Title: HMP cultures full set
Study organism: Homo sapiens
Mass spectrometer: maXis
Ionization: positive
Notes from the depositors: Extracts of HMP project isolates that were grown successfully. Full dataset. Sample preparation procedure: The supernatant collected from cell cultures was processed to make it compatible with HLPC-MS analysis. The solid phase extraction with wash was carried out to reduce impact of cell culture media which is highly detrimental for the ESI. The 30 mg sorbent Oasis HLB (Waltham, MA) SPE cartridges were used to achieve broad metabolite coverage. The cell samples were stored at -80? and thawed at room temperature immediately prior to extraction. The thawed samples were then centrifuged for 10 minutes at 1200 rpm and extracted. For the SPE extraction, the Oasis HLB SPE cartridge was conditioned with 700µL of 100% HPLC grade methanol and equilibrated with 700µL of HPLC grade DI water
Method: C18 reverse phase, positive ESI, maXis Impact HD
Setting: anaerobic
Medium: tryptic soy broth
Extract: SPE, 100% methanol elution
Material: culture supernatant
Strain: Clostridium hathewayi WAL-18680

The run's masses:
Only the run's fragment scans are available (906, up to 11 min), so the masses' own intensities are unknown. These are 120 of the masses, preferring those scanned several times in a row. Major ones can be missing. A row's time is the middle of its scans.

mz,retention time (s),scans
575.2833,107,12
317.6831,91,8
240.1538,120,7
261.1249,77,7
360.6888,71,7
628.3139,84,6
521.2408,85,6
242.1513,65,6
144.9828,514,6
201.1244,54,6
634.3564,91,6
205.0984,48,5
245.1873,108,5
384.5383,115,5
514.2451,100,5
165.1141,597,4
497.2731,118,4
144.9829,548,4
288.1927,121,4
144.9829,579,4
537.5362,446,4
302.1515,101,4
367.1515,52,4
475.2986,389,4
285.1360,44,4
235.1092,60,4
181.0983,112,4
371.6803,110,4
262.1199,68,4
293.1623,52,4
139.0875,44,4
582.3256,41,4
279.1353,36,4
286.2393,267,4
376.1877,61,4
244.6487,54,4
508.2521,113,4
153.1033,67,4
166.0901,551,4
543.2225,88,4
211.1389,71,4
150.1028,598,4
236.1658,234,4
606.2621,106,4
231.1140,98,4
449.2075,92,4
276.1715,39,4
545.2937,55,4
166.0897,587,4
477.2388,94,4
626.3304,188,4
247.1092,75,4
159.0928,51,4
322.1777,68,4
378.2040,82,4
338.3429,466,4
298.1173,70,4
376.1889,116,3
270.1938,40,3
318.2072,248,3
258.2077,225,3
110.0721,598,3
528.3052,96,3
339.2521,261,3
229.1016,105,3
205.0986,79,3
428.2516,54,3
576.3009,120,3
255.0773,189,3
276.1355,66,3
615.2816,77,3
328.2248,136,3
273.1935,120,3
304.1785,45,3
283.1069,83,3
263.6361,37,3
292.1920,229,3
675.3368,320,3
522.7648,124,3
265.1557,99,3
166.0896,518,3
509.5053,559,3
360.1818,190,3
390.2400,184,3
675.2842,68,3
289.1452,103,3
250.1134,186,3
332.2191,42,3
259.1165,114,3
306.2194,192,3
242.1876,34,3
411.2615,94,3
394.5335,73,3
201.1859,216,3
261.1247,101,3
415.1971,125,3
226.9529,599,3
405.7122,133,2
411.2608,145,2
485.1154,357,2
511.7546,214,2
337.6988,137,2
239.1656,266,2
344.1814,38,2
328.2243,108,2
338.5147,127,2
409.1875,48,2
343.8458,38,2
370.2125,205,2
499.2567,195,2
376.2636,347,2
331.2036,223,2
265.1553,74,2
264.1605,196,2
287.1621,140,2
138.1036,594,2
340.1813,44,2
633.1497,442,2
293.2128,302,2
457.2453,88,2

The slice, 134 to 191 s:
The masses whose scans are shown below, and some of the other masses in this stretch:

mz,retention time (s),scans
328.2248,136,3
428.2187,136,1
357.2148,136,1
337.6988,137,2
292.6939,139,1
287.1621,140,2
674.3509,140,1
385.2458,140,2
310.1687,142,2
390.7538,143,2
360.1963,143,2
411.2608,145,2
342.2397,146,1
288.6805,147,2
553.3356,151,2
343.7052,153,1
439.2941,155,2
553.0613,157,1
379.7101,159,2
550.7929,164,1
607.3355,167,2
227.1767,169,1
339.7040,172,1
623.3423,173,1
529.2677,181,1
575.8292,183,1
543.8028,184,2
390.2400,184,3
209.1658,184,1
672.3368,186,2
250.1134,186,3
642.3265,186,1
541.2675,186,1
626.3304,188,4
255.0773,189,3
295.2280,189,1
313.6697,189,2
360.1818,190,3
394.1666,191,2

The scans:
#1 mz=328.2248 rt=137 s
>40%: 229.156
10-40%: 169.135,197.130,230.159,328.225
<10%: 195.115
Likely formula C16H29N3O4 ([M+H]+, ion C16H30N3O4+). Confidence 0.98.
Candidates for C16H29N3O4 [M+H]+, with the chance of each:
  Diprotin B, CC(C)CC(NC(=O)C1CCCN1C(=O)C(N)C(C)C)C(=O)O, p=0.50
  CCC(C)C(NC(=O)C1CCCN1C(=O)C(N)C(C)C)C(=O)O, p=0.31
  other, p=0.19
Fragment ions:
  328.225 precursor
  229.156 C11H21N2O3+ (loss of C5H9NO)
  197.130 C10H17N2O2+
  195.115 C10H15N2O2+
  169.135 C9H17N2O+

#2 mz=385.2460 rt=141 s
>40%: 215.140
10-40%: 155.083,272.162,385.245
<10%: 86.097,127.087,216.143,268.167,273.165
Likely formula C18H32N4O5 ([M+H]+, ion C18H33N4O5+). Confidence 0.99.
Candidates for C18H32N4O5 [M+H]+, with the chance of each:
  CCC(C)C(N)C(=O)NCC(=O)N1CCCC1C(=O)NC(C(=O)O)C(C)C (in silico), p=0.11
  CC(C)CC(N)C(=O)NCC(=O)N1CCCC1C(=O)NC(C(=O)O)C(C)C (in silico), p=0.11
  other, p=0.78
Fragment ions:
  385.245 precursor
  272.162 C12H22N3O4+
  268.167 C13H22N3O3+
  215.140 C10H19N2O3+
  155.083 C7H11N2O2+
  127.087 C6H11N2O+
  86.097 C5H12N+

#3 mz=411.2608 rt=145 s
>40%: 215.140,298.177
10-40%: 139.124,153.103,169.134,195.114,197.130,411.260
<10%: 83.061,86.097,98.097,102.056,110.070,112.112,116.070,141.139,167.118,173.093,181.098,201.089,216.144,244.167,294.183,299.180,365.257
Likely formula C20H34N4O5 ([M+H]+, ion C20H35N4O5+). Confidence 0.93.
Fragment ions:
  411.260 precursor
  365.257 C19H33N4O3+ (loss of CH2O2)
  298.177 C14H24N3O4+
  294.183 C15H24N3O3+
  244.167 C11H22N3O3+
  215.140 C10H19N2O3+
  201.089 C8H13N2O4+
  197.130 C10H17N2O2+
  195.114 C10H15N2O2+
  181.098 C9H13N2O2+
  173.093 C7H13N2O3+
  169.134 C9H17N2O+
  167.118 C9H15N2O+
  153.103 C8H13N2O+
  141.139 C8H17N2+
  139.124 C8H15N2+
  116.070 C5H10NO2+
  112.112 C7H14N+
  102.056 C4H8NO2+
  98.097 C6H12N+
  86.097 C5H12N+
  83.061 C4H7N2+

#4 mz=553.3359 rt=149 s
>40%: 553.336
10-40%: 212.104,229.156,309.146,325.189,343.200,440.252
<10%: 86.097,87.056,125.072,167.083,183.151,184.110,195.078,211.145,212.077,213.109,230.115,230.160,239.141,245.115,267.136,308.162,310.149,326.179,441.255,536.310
Likely formula C26H44N6O7 ([M+H]+, ion C26H45N6O7+). Confidence 0.98.
Fragment ions:
  553.336 precursor
  536.310 C26H42N5O7+ (loss of NH3)
  440.252 C20H34N5O6+
  343.200 C15H27N4O5+
  325.189 C15H25N4O4+
  309.146 C15H21N2O5+
  308.162 C15H22N3O4+
  239.141 C12H19N2O3+
  230.115 C9H16N3O4+
  229.156 C11H21N2O3+
  212.104 C9H14N3O3+
  212.077 C6H14NO7+
  211.145 C11H19N2O2+
  195.078 C9H11N2O3+
  167.083 C8H11N2O2+
  125.072 C6H9N2O+
  87.056 C3H7N2O+
  86.097 C5H12N+

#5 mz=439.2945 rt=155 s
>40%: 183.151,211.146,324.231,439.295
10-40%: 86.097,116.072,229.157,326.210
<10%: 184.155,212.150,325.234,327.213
Likely formula C22H38N4O5 ([M+H]+, ion C22H39N4O5+). Confidence 0.99.
Candidates for C22H38N4O5 [M+H]+, with the chance of each:
  CC(C)CC(N)C(=O)N1CCCC1C(=O)NC(CC(C)C)C(=O)N1CCCC1C(=O)O (in silico), p=0.07
  CCC(C)C(N)C(=O)N1CCCC1C(=O)NC(CC(C)C)C(=O)N1CCCC1C(=O)O (in silico), p=0.04
  CCC(C)C(NC(=O)C1CCCN1C(=O)C(N)CC(C)C)C(=O)N1CCCC1C(=O)O (in silico), p=0.03
  other, p=0.86
Fragment ions:
  439.295 precursor
  324.231 C17H30N3O3+
  211.146 C11H19N2O2+
  116.072 C5H10NO2+
  86.097 C5H12N+

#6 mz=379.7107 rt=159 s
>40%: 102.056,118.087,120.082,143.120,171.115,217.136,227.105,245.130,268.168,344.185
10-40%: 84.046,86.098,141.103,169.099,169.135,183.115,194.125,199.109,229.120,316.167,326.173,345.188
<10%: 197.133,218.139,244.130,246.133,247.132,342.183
Low-mass fragments fit 120.082 C8H10N+, 118.087 C5H12NO2+, 102.056 C4H8NO2+. No confident formula. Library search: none.

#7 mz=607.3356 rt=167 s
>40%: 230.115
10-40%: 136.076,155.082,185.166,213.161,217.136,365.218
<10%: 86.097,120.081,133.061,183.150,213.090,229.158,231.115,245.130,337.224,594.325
Low-mass fragments fit 155.082 C7H11N2O2+, 136.076 C8H10NO+, 120.081 C8H10N+, 86.097 C5H12N+. No confident formula. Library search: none.

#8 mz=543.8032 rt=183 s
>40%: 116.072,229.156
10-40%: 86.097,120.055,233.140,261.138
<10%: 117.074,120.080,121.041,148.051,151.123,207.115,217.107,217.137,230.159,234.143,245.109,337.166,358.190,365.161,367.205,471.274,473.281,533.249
Low-mass fragments fit 151.123 C9H15N2+, 116.072 C5H10NO2+, 86.097 C5H12N+. No confident formula. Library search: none.

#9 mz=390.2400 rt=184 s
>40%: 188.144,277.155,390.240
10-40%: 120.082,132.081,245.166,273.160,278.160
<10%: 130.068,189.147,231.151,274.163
Ion formula probably C21H32N3O4+. Confidence 0.78.
Fragment ions:
  390.240 precursor
  277.155 C15H21N2O3+
  273.160 C16H21N2O2+
  245.166 C15H21N2O+
  231.151 C14H19N2O+
  188.144 C13H18N+
  132.081 C9H10N+
  120.082 C8H10N+

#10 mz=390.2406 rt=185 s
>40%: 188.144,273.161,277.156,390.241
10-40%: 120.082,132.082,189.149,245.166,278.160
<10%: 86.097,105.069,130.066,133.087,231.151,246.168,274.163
Ion formula probably C21H32N3O4+. Confidence 0.78.
Fragment ions:
  390.241 precursor
  277.156 C15H21N2O3+
  273.161 C16H21N2O2+
  245.166 C15H21N2O+
  231.151 C14H19N2O+
  188.144 C13H18N+
  132.082 C9H10N+
  130.066 C9H8N+
  120.082 C8H10N+
  86.097 C5H12N+

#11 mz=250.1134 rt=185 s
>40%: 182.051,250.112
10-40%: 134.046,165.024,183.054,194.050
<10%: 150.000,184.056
Likely formula C11H15N5S ([M+H]+, ion C11H16N5S+). Confidence 0.97.
Candidates for C11H15N5S [M+H]+, with the chance of each:
  N-(3-methylbut-2-enyl)-2-methylsulfanyl-7H-purin-6-amine, CSc1nc(NCC=C(C)C)c2[nH]cnc2n1, p=0.34
  other, p=0.66
Fragment ions:
  250.112 precursor
  194.050 C7H8N5S+ (loss of C4H8)
  182.051 C6H8N5S+ (loss of C5H8)
  165.024 C6H5N4S+ (loss of C5H11N)
  134.046 C5H4N5+

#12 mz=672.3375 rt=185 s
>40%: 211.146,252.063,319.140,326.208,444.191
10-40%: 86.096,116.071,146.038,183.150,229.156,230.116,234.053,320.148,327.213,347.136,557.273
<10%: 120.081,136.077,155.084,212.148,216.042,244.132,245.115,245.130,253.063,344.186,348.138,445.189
Low-mass fragments fit 136.077 C8H10NO+, 120.081 C8H10N+, 116.071 C5H10NO2+, 86.096 C5H12N+. No confident formula. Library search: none.

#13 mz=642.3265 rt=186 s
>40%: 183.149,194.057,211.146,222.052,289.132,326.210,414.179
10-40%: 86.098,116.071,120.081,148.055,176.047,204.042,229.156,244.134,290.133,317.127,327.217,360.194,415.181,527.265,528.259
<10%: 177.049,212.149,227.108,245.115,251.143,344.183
Low-mass fragments fit 120.081 C8H10N+, 116.071 C5H10NO2+. No confident formula. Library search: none.

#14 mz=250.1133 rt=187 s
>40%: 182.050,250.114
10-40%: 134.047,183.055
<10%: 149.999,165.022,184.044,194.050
Mass differences fit C5H8 to 182.050. Low-mass fragments fit 134.047 C5H4N5+. Ranked ion formulas (unconfirmed): C11H16N5S+, score 0.09. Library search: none.

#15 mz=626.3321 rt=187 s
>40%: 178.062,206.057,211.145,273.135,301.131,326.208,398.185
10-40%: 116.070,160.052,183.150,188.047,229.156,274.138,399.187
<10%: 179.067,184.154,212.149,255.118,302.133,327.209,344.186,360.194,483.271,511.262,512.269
Likely formula C31H43N7O7 ([M+H]+, ion C31H44N7O7+). Confidence 0.96. Class: Carboxylic acids and derivatives.
Fragment ions:
  398.185 C20H24N5O4+
  326.208 C16H28N3O4+
  301.131 C15H17N4O3+
  255.118 C20H15+
  229.156 C11H21N2O3+
  211.145 C11H19N2O2+
  206.057 C9H8N3O3+
  188.047 C9H6N3O2+
  183.150 C10H19N2O+
  178.062 C8H8N3O2+
  160.052 C8H6N3O+
  116.070 C5H10NO2+

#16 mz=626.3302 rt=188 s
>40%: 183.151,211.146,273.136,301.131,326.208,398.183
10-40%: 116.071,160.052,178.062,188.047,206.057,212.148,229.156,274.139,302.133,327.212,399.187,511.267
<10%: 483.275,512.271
Likely formula C31H43N7O7 ([M+H]+, ion C31H44N7O7+). Confidence 0.96.
Fragment ions:
  511.267 C26H35N6O5+
  398.183 C20H24N5O4+
  326.208 C16H28N3O4+
  229.156 C11H21N2O3+
  211.146 C11H19N2O2+
  206.057 C9H8N3O3+
  188.047 C9H6N3O2+
  183.151 C10H19N2O+
  178.062 C8H8N3O2+
  160.052 C8H6N3O+
  116.071 C5H10NO2+

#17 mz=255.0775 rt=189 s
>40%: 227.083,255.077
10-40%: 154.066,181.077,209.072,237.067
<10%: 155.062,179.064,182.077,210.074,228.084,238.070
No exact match. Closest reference: 11-Hydroxycanthin-6-one, O=c1cccc2c1c1cc[nH]c3ccc(=O)n2c31 ([M+H]+ 237.0659), shifted by +18.0106 (+H2O). Ion formula C14H11N2O3+. The scaffold is a hypothesis.
Fragment ions:
  255.077 precursor
  237.067 C14H9N2O2+ (loss of H2O)
  227.083 C13H11N2O2+ (loss of CO)
  209.072 C13H9N2O+ (loss of CH2O2)
  181.077 C12H9N2+ (loss of C2H2O3)
  155.062 C10H7N2+
  154.066 C11H8N+

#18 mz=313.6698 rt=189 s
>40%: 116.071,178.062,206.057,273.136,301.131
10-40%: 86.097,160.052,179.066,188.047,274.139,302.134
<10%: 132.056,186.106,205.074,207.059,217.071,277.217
Low-mass fragments fit 86.097 C5H12N+. No confident formula. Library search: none.

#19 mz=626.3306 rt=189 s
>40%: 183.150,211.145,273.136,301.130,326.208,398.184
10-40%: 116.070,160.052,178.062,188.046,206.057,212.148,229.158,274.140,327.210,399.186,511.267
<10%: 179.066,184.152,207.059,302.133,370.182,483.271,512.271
Likely formula C31H43N7O7 ([M+H]+, ion C31H44N7O7+). Confidence 0.96.
Fragment ions:
  511.267 C26H35N6O5+
  398.184 C20H24N5O4+
  370.182 C25H24NO2+
  326.208 C16H28N3O4+
  273.136 C14H17N4O2+
  229.158 C14H19N3+•
  211.145 C11H19N2O2+
  206.057 C9H8N3O3+
  188.046 C9H6N3O2+
  183.150 C10H19N2O+
  178.062 C8H8N3O2+
  160.052 C8H6N3O+
  116.070 C5H10NO2+

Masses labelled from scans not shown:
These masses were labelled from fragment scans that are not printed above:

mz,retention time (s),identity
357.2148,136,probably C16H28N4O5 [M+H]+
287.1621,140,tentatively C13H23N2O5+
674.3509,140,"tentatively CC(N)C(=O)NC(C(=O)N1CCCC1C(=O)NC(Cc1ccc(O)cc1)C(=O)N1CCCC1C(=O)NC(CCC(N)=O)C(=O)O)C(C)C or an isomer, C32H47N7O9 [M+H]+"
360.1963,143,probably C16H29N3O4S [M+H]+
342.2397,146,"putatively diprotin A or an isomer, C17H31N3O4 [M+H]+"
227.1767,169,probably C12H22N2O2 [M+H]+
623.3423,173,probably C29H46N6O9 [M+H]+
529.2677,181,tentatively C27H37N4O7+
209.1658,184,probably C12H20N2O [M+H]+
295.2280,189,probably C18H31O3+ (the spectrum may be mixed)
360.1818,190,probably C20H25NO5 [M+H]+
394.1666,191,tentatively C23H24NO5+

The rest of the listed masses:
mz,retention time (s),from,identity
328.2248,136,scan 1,probably C16H29N3O4 [M+H]+
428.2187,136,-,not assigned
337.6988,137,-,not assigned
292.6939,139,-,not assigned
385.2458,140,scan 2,probably C18H32N4O5 [M+H]+
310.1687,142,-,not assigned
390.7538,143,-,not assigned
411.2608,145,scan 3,probably C20H34N4O5 [M+H]+
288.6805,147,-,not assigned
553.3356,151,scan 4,probably C26H44N6O7 [M+H]+
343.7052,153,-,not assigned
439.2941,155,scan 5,probably C22H38N4O5 [M+H]+
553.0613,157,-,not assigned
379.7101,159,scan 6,not assigned
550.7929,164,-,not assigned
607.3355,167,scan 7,not assigned
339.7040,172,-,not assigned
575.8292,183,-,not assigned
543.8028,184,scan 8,not assigned
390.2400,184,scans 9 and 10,tentatively C21H32N3O4+
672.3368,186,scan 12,not assigned
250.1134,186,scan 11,probably C11H15N5S [M+H]+
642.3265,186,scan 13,not assigned
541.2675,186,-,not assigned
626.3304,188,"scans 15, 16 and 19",probably C31H43N7O7 [M+H]+
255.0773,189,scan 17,C14H11N2O3+
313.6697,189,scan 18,not assigned